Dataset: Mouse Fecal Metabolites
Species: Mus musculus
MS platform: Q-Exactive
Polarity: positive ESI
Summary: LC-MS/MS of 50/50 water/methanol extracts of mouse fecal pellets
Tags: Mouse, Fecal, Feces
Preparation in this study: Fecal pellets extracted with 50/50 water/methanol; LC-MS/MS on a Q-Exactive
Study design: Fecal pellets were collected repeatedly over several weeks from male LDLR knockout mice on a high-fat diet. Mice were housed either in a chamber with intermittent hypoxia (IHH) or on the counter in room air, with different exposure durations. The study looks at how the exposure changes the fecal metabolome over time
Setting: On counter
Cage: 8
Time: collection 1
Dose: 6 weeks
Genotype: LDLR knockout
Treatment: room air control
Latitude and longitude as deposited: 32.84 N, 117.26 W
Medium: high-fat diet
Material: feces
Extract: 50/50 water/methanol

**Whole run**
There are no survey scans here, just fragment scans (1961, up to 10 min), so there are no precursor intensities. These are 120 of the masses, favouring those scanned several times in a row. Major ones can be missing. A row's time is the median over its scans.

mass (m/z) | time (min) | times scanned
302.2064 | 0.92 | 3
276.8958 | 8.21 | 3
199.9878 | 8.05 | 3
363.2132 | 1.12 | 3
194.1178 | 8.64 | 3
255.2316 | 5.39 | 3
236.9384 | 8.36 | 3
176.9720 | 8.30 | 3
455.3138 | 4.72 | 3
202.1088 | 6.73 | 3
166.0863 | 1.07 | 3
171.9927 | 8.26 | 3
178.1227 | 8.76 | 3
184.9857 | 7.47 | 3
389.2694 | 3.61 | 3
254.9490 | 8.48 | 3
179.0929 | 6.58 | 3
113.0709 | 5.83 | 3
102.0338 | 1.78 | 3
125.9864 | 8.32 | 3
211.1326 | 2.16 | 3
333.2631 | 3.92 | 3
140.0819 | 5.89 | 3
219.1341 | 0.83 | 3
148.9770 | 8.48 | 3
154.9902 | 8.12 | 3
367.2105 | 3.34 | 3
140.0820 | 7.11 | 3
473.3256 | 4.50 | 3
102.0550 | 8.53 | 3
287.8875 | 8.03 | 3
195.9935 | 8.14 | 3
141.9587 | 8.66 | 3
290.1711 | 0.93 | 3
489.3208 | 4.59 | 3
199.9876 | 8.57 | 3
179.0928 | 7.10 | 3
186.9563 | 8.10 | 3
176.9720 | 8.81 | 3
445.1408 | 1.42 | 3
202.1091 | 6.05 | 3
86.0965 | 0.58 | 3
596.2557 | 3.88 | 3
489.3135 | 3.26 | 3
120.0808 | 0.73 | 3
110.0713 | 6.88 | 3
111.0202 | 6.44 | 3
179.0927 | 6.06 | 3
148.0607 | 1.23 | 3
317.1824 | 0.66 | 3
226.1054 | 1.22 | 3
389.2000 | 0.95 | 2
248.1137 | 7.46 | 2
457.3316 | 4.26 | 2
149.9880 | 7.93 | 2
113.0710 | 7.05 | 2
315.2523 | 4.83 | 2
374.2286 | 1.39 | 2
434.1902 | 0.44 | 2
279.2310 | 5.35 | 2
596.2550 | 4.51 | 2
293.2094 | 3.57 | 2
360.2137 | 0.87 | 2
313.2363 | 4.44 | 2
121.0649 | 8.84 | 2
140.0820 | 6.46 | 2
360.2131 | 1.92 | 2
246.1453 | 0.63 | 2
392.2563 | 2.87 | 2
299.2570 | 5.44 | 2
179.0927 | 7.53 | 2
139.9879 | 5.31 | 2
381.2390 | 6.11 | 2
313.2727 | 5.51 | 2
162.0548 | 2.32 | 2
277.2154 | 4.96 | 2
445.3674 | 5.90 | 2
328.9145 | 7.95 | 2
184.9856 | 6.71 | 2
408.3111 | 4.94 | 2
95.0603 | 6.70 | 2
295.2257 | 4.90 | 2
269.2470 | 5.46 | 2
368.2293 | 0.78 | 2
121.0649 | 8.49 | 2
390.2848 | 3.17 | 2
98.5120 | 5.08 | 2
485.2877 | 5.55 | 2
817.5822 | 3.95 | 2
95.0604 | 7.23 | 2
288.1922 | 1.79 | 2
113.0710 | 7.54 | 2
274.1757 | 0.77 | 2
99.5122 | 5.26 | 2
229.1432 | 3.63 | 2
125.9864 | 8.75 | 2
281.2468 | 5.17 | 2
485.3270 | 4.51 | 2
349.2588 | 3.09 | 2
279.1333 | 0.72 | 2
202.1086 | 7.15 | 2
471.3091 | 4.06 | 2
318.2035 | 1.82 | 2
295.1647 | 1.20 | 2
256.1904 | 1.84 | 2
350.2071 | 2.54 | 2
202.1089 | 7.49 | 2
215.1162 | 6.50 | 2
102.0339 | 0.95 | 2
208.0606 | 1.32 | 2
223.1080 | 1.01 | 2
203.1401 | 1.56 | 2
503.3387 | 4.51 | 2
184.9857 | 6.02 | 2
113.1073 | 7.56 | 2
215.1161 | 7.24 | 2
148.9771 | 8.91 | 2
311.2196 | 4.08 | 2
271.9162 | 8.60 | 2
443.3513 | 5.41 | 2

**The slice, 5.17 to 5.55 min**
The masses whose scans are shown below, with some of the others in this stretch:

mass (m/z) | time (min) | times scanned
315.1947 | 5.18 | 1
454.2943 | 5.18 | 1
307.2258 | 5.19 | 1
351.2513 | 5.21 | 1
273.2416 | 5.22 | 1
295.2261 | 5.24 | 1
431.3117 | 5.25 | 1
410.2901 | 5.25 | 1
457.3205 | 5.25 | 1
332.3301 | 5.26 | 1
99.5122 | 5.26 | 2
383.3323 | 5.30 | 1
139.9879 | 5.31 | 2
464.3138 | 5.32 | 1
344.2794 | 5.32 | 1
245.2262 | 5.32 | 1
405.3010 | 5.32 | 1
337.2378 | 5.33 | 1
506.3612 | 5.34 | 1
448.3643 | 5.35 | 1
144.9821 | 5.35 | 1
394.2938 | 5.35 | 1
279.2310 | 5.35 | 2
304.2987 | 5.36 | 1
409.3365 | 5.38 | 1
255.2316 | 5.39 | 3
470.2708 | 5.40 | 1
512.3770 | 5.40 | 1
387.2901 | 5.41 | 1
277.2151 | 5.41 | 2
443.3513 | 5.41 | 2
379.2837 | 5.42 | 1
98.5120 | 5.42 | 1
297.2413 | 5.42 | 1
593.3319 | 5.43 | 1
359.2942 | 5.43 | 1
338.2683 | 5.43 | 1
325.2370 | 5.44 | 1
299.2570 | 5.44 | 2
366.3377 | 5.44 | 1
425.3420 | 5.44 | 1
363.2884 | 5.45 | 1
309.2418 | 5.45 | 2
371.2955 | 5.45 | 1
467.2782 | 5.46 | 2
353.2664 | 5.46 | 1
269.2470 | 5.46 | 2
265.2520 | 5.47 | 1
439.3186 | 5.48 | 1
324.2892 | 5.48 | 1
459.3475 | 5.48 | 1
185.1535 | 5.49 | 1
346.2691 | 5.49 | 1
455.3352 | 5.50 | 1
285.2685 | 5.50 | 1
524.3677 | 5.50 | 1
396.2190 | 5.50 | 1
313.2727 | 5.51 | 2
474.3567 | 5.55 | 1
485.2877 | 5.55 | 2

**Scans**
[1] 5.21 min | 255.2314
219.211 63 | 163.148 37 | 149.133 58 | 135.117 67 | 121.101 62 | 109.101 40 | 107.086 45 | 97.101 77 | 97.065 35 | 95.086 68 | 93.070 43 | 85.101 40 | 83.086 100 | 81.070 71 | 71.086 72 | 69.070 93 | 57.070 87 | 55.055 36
Composition C16H31O2+; not identified further. (p = 1.00). Class: Fatty Acyls.
Peaks: 55.055 C4H7+; 57.070 C4H9+; 69.070 C5H9+; 71.086 C5H11+; 81.070 C6H9+; 83.086 C6H11+; 85.101 C6H13+; 93.070 C7H9+; 95.086 C7H11+; 97.065 C6H9O+; 97.101 C7H13+; 107.086 C8H11+; 109.101 C8H13+; 135.117 C10H15+; 219.211 C16H27+ (2 H2O lost)

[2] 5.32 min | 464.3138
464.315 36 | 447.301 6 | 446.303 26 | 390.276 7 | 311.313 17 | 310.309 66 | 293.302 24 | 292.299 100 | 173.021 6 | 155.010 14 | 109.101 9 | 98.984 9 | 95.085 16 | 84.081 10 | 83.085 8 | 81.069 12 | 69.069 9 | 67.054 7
Likely formula C23H46NO6P ([M+H]+, ion C23H47NO6P+). (p = 0.96). Class: Glycerophospholipids.
Possible structures for C23H46NO6P [M+H]+ (probability): 13% CCCCCC=CCC=CCCCCCCCCNCCOP(=O)(O)OCC(O)CO (in silico); 87% something else
Peaks: 67.054 C5H7+; 69.069 C5H9+; 81.069 C6H9+; 83.085 C6H11+; 84.081 C5H10N+; 95.085 C7H11+; 98.984 H4O4P+; 109.101 C8H13+; 155.010 C3H8O5P+; 173.021 C3H10O6P+; 292.299 C20H38N+; 310.309 C20H40NO+; 390.276 C20H41NO4P+ (C3H6O2 lost); 446.303 C23H45NO5P+ (H2O lost); 464.315 C23H47NO6P+ (precursor)

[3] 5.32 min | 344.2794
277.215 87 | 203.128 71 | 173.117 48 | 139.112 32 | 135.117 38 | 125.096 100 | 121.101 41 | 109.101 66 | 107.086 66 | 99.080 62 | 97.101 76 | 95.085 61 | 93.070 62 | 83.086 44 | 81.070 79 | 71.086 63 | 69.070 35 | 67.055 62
Likely formula C19H34O4 ([M+NH4]+, ion C19H38NO4+). (p = 0.87). Class: Fatty Acyls.
Peaks: 67.055 C5H7+; 69.070 C5H9+; 71.086 C5H11+; 81.070 C6H9+; 83.086 C6H11+; 93.070 C7H9+; 95.085 C7H11+; 97.101 C7H13+; 99.080 C6H11O+; 107.086 C8H11+; 109.101 C8H13+; 125.096 C8H13O+; 135.117 C10H15+; 139.112 C9H15O+; 173.117 C9H17O3+; 203.128 C10H19O4+; 277.215 C18H29O2+

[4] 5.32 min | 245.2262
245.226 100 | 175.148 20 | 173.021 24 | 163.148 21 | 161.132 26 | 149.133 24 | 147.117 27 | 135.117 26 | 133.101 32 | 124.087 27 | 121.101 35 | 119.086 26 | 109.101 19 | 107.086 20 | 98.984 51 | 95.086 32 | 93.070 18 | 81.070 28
Composition C18H29+; not identified further. (p = 1.00).
Possible structures for C18H30O [M+H-H2O]+ (probability): 44% octadeca-7,9,12,15-tetraen-6-ol, CCC=CCC=CCC=CC=CC(O)CCCCC; 6% octadeca-3,6,10,12-tetraen-9-ol, CCC=CCC=CCC(O)C=CC=CCCCCC; 4% octadeca-4,6,9,12-tetraen-3-ol, CCCCCC=CCC=CCC=CC=CC(O)CC; 46% something else
Peaks: 81.070 C6H9+; 93.070 C7H9+; 95.086 C7H11+; 107.086 C8H11+; 109.101 C8H13+; 119.086 C9H11+; 133.101 C10H13+; 135.117 C10H15+; 147.117 C11H15+ (C7H14 lost); 149.133 C11H17+ (C7H12 lost); 161.132 C12H17+ (C6H12 lost); 163.148 C12H19+ (C6H10 lost); 175.148 C13H19+ (C5H10 lost); 245.226 C18H29+ (precursor)

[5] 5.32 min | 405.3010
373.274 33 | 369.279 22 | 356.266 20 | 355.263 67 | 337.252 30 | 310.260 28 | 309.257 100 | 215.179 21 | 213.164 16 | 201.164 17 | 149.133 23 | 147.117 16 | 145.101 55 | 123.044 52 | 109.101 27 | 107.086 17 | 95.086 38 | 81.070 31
Level 3: C25H40O4 | [M+H]+ | methyl (3alpha)-3-hydroxy-12-oxocholan-24-oate or isomer | O(C)C(=O)CCC(C)C1CCC2C3CCC4CC(O)CCC4(C)C3CC(=O)C12C. Compound class: Steroids and steroid derivatives.
Peaks: 81.070 C6H9+; 95.086 C7H11+; 107.086 C8H11+; 109.101 C8H13+; 145.101 C11H13+; 147.117 C11H15+; 149.133 C11H17+; 201.164 C15H21+; 213.164 C16H21+; 215.179 C16H23+; 309.257 C23H33+; 337.252 C24H33O+; 355.263 C24H35O2+; 369.279 C25H37O2+ (2 H2O lost); 373.274 C24H37O3+ (CH4O lost)

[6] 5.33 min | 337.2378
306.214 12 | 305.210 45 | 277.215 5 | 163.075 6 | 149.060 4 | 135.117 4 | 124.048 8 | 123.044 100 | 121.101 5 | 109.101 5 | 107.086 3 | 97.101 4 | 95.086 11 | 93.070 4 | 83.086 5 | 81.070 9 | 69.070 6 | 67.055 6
Likely formula C20H32O4 ([M+H]+, ion C20H33O4+). (p = 0.99).
Possible structures for C20H32O4 [M+H]+ (probability): 12% COC(=O)CCCCCCCCCCCCc1cc(O)cc(O)c1 (in silico); 88% something else
Peaks: 67.055 C5H7+; 69.070 C5H9+; 81.070 C6H9+; 83.086 C6H11+; 95.086 C7H11+; 97.101 C7H13+; 109.101 C8H13+; 123.044 C7H7O2+; 163.075 C10H11O2+; 277.215 C18H29O2+ (C2H4O2 lost); 305.210 C19H29O3+ (CH4O lost)

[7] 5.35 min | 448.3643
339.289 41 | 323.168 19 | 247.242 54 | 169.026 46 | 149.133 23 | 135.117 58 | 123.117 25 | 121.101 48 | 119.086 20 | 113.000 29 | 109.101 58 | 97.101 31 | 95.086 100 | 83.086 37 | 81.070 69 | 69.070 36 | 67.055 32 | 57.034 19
Tentatively Diglyceryl monooleate, CCCCCCCCC=CCCCCCCCC(=O)OCC(O)COCC(O)CO or a related isomer (C24H46O6, [M+NH4]+). (p = 0.51). Class: Glycerolipids.
Possible structures for C24H46O6 [M+NH4]+ (probability): 28% Diglyceryl monooleate, CCCCCCCCC=CCCCCCCCC(=O)OCC(O)COCC(O)CO; 9% [2-(2,3-dihydroxypropoxy)-3-hydroxypropyl] octadec-9-enoate, CCCCCCCCC=CCCCCCCCC(=O)OCC(CO)OCC(O)CO; 6% CCCCCCCCC=CCCCCCCCC(=O)OC(CO)COCC(O)CO; 57% something else
Peaks: 57.034 C3H5O+; 67.055 C5H7+; 69.070 C5H9+; 81.070 C6H9+; 83.086 C6H11+; 95.086 C7H11+; 97.101 C7H13+; 109.101 C8H13+; 119.086 C9H11+; 123.117 C9H15+; 135.117 C10H15+; 149.133 C11H17+; 339.289 C21H39O3+

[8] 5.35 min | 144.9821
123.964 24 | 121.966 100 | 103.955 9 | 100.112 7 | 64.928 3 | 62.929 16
Likely inorganic or metal-containing ion. (p = 0.80)

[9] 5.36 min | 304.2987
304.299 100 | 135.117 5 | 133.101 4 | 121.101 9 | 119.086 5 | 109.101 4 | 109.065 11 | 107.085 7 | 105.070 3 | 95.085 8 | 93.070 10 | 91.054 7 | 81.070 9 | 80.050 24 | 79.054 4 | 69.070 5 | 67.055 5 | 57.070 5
Tentative composition C21H38N+. (p = 0.65).
Peaks: 57.070 C4H9+; 67.055 C5H7+; 69.070 C5H9+; 79.054 C6H7+; 80.050 C5H6N+; 81.070 C6H9+; 91.054 C7H7+; 93.070 C7H9+; 95.085 C7H11+; 105.070 C8H9+; 107.085 C8H11+; 109.101 C8H13+; 119.086 C9H11+; 133.101 C10H13+; 135.117 C10H15+; 304.299 C21H38N+ (precursor)

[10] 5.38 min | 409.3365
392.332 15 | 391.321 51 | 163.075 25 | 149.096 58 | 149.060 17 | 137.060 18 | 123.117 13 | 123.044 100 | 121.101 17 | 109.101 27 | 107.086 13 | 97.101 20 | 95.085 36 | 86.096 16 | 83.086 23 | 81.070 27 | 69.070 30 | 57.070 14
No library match. No confident formula. By mass alone: 123.117 C9H15+, 109.101 C8H13+, 107.086 C8H11+, 97.101 C7H13+, 95.085 C7H11+, 86.096 C5H12N+, 83.086 C6H11+, 81.070 C6H9+, 69.070 C5H9+, 57.070 C4H9+.

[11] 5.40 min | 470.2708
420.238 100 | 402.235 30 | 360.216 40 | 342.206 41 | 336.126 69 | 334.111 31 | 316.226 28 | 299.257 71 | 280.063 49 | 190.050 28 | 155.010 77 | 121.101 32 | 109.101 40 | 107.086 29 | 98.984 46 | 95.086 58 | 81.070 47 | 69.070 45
Tentative composition C23H45KNO4S+. This ion alone may not settle the call. (p = 0.65).
Peaks: 69.070 C5H9+; 81.070 C6H9+; 95.086 C7H11+; 98.984 C2H4KO2+; 107.086 C8H11+; 109.101 C8H13+; 155.010 C5H8KO3+; 299.257 C18H35O3+; 342.206 C16H33KNO4+

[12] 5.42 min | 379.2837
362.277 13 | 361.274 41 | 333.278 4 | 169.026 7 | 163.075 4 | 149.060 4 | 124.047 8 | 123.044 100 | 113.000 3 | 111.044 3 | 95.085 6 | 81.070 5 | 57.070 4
Tentative composition C23H39O4+. A better scan would help confirm this. (p = 0.78).
Peaks: 81.070 C6H9+; 95.085 C7H11+; 123.044 C7H7O2+; 361.274 C23H37O3+ (H2O lost)

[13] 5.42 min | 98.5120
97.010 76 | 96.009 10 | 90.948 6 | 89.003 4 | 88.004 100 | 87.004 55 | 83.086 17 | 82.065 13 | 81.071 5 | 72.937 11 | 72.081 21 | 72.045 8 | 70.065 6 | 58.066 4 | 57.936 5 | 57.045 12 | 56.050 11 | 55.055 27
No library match. No confident formula.

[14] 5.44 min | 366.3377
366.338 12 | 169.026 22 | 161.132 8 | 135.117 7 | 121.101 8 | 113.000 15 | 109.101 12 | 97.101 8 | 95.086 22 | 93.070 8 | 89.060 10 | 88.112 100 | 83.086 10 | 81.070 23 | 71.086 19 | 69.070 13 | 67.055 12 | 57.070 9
Likely formula C23H43NO2 ([M+H]+, ion C23H44NO2+). (p = 0.82).
Possible structures for C23H43NO2 [M+H]+ (probability): 23% N-pentyl-11-[(2S,3R)-3-pentyloxiran-2-yl]undec-9-enamide, CCCCCNC(=O)CCCCCCCC=CCC1OC1CCCCC; 77% something else
Peaks: 57.070 C4H9+; 67.055 C5H7+; 69.070 C5H9+; 71.086 C5H11+; 81.070 C6H9+; 83.086 C6H11+; 88.112 C5H14N+; 93.070 C7H9+; 95.086 C7H11+; 97.101 C7H13+; 109.101 C8H13+; 135.117 C10H15+; 161.132 C12H17+; 366.338 C23H44NO2+ (precursor)

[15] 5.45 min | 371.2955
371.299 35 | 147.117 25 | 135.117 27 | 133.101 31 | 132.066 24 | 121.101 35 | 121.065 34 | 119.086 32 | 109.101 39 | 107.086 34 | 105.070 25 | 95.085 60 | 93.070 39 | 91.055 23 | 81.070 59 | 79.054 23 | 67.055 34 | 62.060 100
Composition C25H39O2+; not identified further. (p = 0.97).
Peaks: 67.055 C5H7+; 79.054 C6H7+; 81.070 C6H9+; 91.055 C7H7+; 93.070 C7H9+; 95.085 C7H11+; 105.070 C8H9+; 107.086 C8H11+; 109.101 C8H13+; 119.086 C9H11+; 121.065 C8H9O+; 133.101 C10H13+; 135.117 C10H15+; 147.117 C11H15+; 371.299 C25H39O2+ (precursor)

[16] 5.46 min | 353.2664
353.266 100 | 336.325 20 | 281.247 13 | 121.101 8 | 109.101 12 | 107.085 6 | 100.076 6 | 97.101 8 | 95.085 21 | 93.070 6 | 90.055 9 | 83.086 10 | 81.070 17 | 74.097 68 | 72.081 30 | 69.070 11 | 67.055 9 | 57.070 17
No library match. No confident formula. By mass alone: 109.101 C8H13+, 107.085 C8H11+, 97.101 C7H13+, 95.085 C7H11+, 93.070 C7H9+, 90.055 C3H8NO2+, 83.086 C6H11+, 81.070 C6H9+, 74.097 C4H12N+, 72.081 C4H10N+, 69.070 C5H9+, 67.055 C5H7+, 57.070 C4H9+.

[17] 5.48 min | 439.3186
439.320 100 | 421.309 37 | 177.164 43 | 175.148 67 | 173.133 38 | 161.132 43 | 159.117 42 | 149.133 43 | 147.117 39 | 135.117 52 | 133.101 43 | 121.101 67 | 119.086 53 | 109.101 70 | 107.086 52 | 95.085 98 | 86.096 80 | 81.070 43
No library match. Tentative formulas, best first: C24H43N2O5+ 0.24. Losses from the precursor: H2O to 421.309. By mass alone: 173.133 C13H17+, 161.132 C12H17+, 159.117 C12H15+, 149.133 C11H17+, 147.117 C11H15+, 135.117 C10H15+, 133.101 C10H13+, 119.086 C9H11+, 109.101 C8H13+, 107.086 C8H11+, 95.085 C7H11+, 86.096 C5H12N+, 81.070 C6H9+. Commonly read as 86.096 (leucine or isoleucine immonium), though other structures fit.

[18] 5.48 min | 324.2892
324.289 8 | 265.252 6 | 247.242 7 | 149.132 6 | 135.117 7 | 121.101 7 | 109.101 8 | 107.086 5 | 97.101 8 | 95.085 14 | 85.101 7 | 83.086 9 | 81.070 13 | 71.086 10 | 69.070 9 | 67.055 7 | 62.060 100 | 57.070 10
Likely the lipid NAE 18:2 (C20H37NO2, [M+H]+). (p = 0.80).
Peaks: 57.070 C4H9+; 62.060 C2H8NO+; 67.055 C5H7+; 69.070 C5H9+; 71.086 C5H11+; 81.070 C6H9+; 83.086 C6H11+; 85.101 C6H13+; 95.085 C7H11+; 97.101 C7H13+; 107.086 C8H11+; 109.101 C8H13+; 135.117 C10H15+; 149.132 C11H17+; 247.242 C18H31+ (C2H7NO2 lost); 265.252 C18H33O+ (C2H5NO lost); 324.289 C20H38NO2+ (precursor)

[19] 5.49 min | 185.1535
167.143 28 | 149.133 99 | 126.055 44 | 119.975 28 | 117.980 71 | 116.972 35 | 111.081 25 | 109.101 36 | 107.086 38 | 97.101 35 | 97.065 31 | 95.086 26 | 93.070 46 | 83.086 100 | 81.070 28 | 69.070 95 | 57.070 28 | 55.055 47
Likely delta-Undecalactone, CCCCCCC1CCCC(=O)O1 or a close isomer (C11H20O2, [M+H]+). (p = 0.76).
Possible structures (probability): 21% delta-Undecalactone, CCCCCCC1CCCC(=O)O1 as [M+H]+; 6% 11-hydroxyundecanoic acid, O=C(O)CCCCCCCCCCO as [M+H-H2O]+; 4% CCCCCCC1(C)CCC(=O)O1 as [M+H]+; 69% something else
Peaks: 55.055 C4H7+; 57.070 C4H9+; 69.070 C5H9+; 81.070 C6H9+; 83.086 C6H11+; 93.070 C7H9+; 95.086 C7H11+ (C4H10O2 lost); 97.065 C6H9O+ (C5H12O lost); 97.101 C7H13+ (C4H8O2 lost); 107.086 C8H11+; 109.101 C8H13+ (C3H8O2 lost); 111.081 C7H11O+ (C4H10O lost); 149.133 C11H17+ (2 H2O lost); 167.143 C11H19O+ (H2O lost)

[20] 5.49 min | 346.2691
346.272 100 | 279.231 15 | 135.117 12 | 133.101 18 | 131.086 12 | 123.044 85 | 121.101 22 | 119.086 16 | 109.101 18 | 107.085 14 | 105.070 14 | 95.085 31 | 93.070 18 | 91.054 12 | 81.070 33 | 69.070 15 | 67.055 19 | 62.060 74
Appears at about the same time as scan 18, and the two masses fit one molecule, C20H37NO2, as [M+H]+ there and [M+Na]+ here. Tentatively the lipid NAE 18:2 (C20H37NO2, [M+Na]+). This ion alone may not settle the call. (p = 0.58).
Peaks: 62.060 C2H8NO+; 67.055 C5H7+; 69.070 C5H9+; 81.070 C6H9+; 91.054 C7H7+; 93.070 C7H9+; 95.085 C7H11+; 105.070 C8H9+; 107.085 C8H11+; 109.101 C8H13+; 119.086 C9H11+; 123.044 C7H7O2+; 131.086 C10H11+; 133.101 C10H13+; 135.117 C10H15+; 346.272 C20H37NNaO2+ (precursor)

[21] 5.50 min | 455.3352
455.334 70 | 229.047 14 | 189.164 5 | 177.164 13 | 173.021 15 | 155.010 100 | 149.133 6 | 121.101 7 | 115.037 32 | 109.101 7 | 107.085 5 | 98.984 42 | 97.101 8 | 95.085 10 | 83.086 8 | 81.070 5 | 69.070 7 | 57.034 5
Likely formula C24H48O6 ([M+Na]+, ion C24H48NaO6+).

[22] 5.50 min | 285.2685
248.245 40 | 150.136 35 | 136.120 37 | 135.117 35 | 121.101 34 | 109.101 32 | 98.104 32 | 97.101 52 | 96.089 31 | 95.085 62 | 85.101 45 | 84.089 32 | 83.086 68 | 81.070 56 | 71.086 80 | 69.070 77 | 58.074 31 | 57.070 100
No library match. No confident formula. By mass alone: 85.101 C6H13+, 83.086 C6H11+, 81.070 C6H9+, 71.086 C5H11+, 69.070 C5H9+, 57.070 C4H9+.

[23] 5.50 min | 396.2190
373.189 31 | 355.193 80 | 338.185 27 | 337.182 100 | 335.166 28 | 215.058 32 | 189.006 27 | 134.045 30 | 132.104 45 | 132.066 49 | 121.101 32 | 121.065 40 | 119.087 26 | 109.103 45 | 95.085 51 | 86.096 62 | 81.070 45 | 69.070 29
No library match. Tentative formulas, best first: C21H34NO4S+ 0.28; C24H30NO4+ 0.10. By mass alone: 132.066 C5H10NO3+, 109.103 C8H13+, 95.085 C7H11+, 86.096 C5H12N+, 81.070 C6H9+, 69.070 C5H9+. Commonly read as 86.096 (leucine or isoleucine immonium), though other structures fit.

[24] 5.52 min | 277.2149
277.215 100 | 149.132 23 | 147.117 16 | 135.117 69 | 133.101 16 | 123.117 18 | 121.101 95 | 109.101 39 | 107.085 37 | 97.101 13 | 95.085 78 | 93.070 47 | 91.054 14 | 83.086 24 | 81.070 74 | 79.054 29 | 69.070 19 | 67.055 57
Tentative composition C16H30NaO2+. This ion alone may not settle the call. (p = 0.80).
Peaks: 67.055 C5H7+; 69.070 C5H9+; 79.054 C6H7+; 81.070 C6H9+; 83.086 C6H11+; 91.054 C7H7+; 93.070 C7H9+; 95.085 C7H11+; 97.101 C7H13+; 107.085 C8H11+; 109.101 C8H13+; 123.117 C9H15+; 133.101 C10H13+; 135.117 C10H15+; 147.117 C11H15+; 149.132 C11H17+; 277.215 C16H30NaO2+ (precursor)

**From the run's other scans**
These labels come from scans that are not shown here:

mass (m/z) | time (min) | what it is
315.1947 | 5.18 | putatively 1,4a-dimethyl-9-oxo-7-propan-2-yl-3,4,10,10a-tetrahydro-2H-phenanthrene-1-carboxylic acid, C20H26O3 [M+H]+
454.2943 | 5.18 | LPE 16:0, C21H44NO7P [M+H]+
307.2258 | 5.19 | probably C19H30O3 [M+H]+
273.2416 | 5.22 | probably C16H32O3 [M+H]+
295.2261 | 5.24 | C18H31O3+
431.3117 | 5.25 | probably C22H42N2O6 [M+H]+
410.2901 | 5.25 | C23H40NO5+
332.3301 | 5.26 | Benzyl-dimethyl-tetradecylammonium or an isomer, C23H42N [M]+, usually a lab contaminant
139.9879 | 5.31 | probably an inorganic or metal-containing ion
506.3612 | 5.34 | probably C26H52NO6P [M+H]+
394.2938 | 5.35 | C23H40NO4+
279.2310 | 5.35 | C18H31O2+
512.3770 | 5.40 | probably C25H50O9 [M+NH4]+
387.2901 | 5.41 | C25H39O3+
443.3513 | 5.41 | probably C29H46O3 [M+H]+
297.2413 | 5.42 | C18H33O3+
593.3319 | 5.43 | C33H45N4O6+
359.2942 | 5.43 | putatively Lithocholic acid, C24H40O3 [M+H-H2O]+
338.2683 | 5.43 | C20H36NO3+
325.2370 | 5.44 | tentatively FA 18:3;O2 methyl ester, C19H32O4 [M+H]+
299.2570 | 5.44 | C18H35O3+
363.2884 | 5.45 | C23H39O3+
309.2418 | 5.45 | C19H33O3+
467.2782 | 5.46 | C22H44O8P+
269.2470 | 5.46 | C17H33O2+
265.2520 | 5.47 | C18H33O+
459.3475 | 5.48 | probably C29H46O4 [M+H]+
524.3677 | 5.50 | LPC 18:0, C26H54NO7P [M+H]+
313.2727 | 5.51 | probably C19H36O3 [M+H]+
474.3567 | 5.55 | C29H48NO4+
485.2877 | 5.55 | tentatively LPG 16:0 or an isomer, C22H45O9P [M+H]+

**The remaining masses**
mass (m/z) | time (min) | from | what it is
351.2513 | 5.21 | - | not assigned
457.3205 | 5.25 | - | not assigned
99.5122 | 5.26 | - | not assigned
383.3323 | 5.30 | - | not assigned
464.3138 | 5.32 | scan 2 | probably C23H46NO6P [M+H]+
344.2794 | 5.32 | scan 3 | probably C19H34O4 [M+NH4]+
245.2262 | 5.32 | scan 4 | C18H29+
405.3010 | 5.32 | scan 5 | tentatively methyl (3alpha)-3-hydroxy-12-oxocholan-24-oate or an isomer, C25H40O4 [M+H]+
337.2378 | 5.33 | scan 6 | probably C20H32O4 [M+H]+
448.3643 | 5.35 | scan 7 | tentatively Diglyceryl monooleate or an isomer, C24H46O6 [M+NH4]+
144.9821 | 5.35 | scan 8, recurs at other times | probably an inorganic or metal-containing ion (perhaps background, or a peak's tail)
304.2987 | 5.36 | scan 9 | tentatively C21H38N+
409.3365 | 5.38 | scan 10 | not assigned
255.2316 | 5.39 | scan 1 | C16H31O2+
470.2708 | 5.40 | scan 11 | tentatively C23H45KNO4S+
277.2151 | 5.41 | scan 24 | tentatively C16H30NaO2+
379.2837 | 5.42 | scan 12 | tentatively C23H39O4+
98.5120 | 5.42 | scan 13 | not assigned
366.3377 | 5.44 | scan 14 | probably C23H43NO2 [M+H]+
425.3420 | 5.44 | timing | probably [M+H-H2O]+ of the molecule that gives 443.3513 (C29H46O3)
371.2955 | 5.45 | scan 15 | C25H39O2+
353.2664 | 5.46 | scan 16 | not assigned
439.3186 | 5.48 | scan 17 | not assigned
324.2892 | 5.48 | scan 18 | likely NAE 18:2, C20H37NO2 [M+H]+
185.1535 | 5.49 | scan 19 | likely delta-Undecalactone or an isomer, C11H20O2 [M+H]+
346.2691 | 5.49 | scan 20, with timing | probably [M+Na]+ of the molecule that gives 324.2892 (likely NAE 18:2)
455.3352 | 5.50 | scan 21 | probably C24H48O6 [M+Na]+
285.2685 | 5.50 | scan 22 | not assigned
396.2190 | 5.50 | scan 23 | not assigned

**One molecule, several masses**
- At 5.41 min, 2 masses probably come from one molecule, C29H46O3: 443.3513 [M+H]+ and 425.3420 [M+H-H2O]+.
- At 5.48 min, 2 masses probably come from one molecule, likely NAE 18:2 (C20H37NO2): 324.2892 [M+H]+ and 346.2691 [M+Na]+.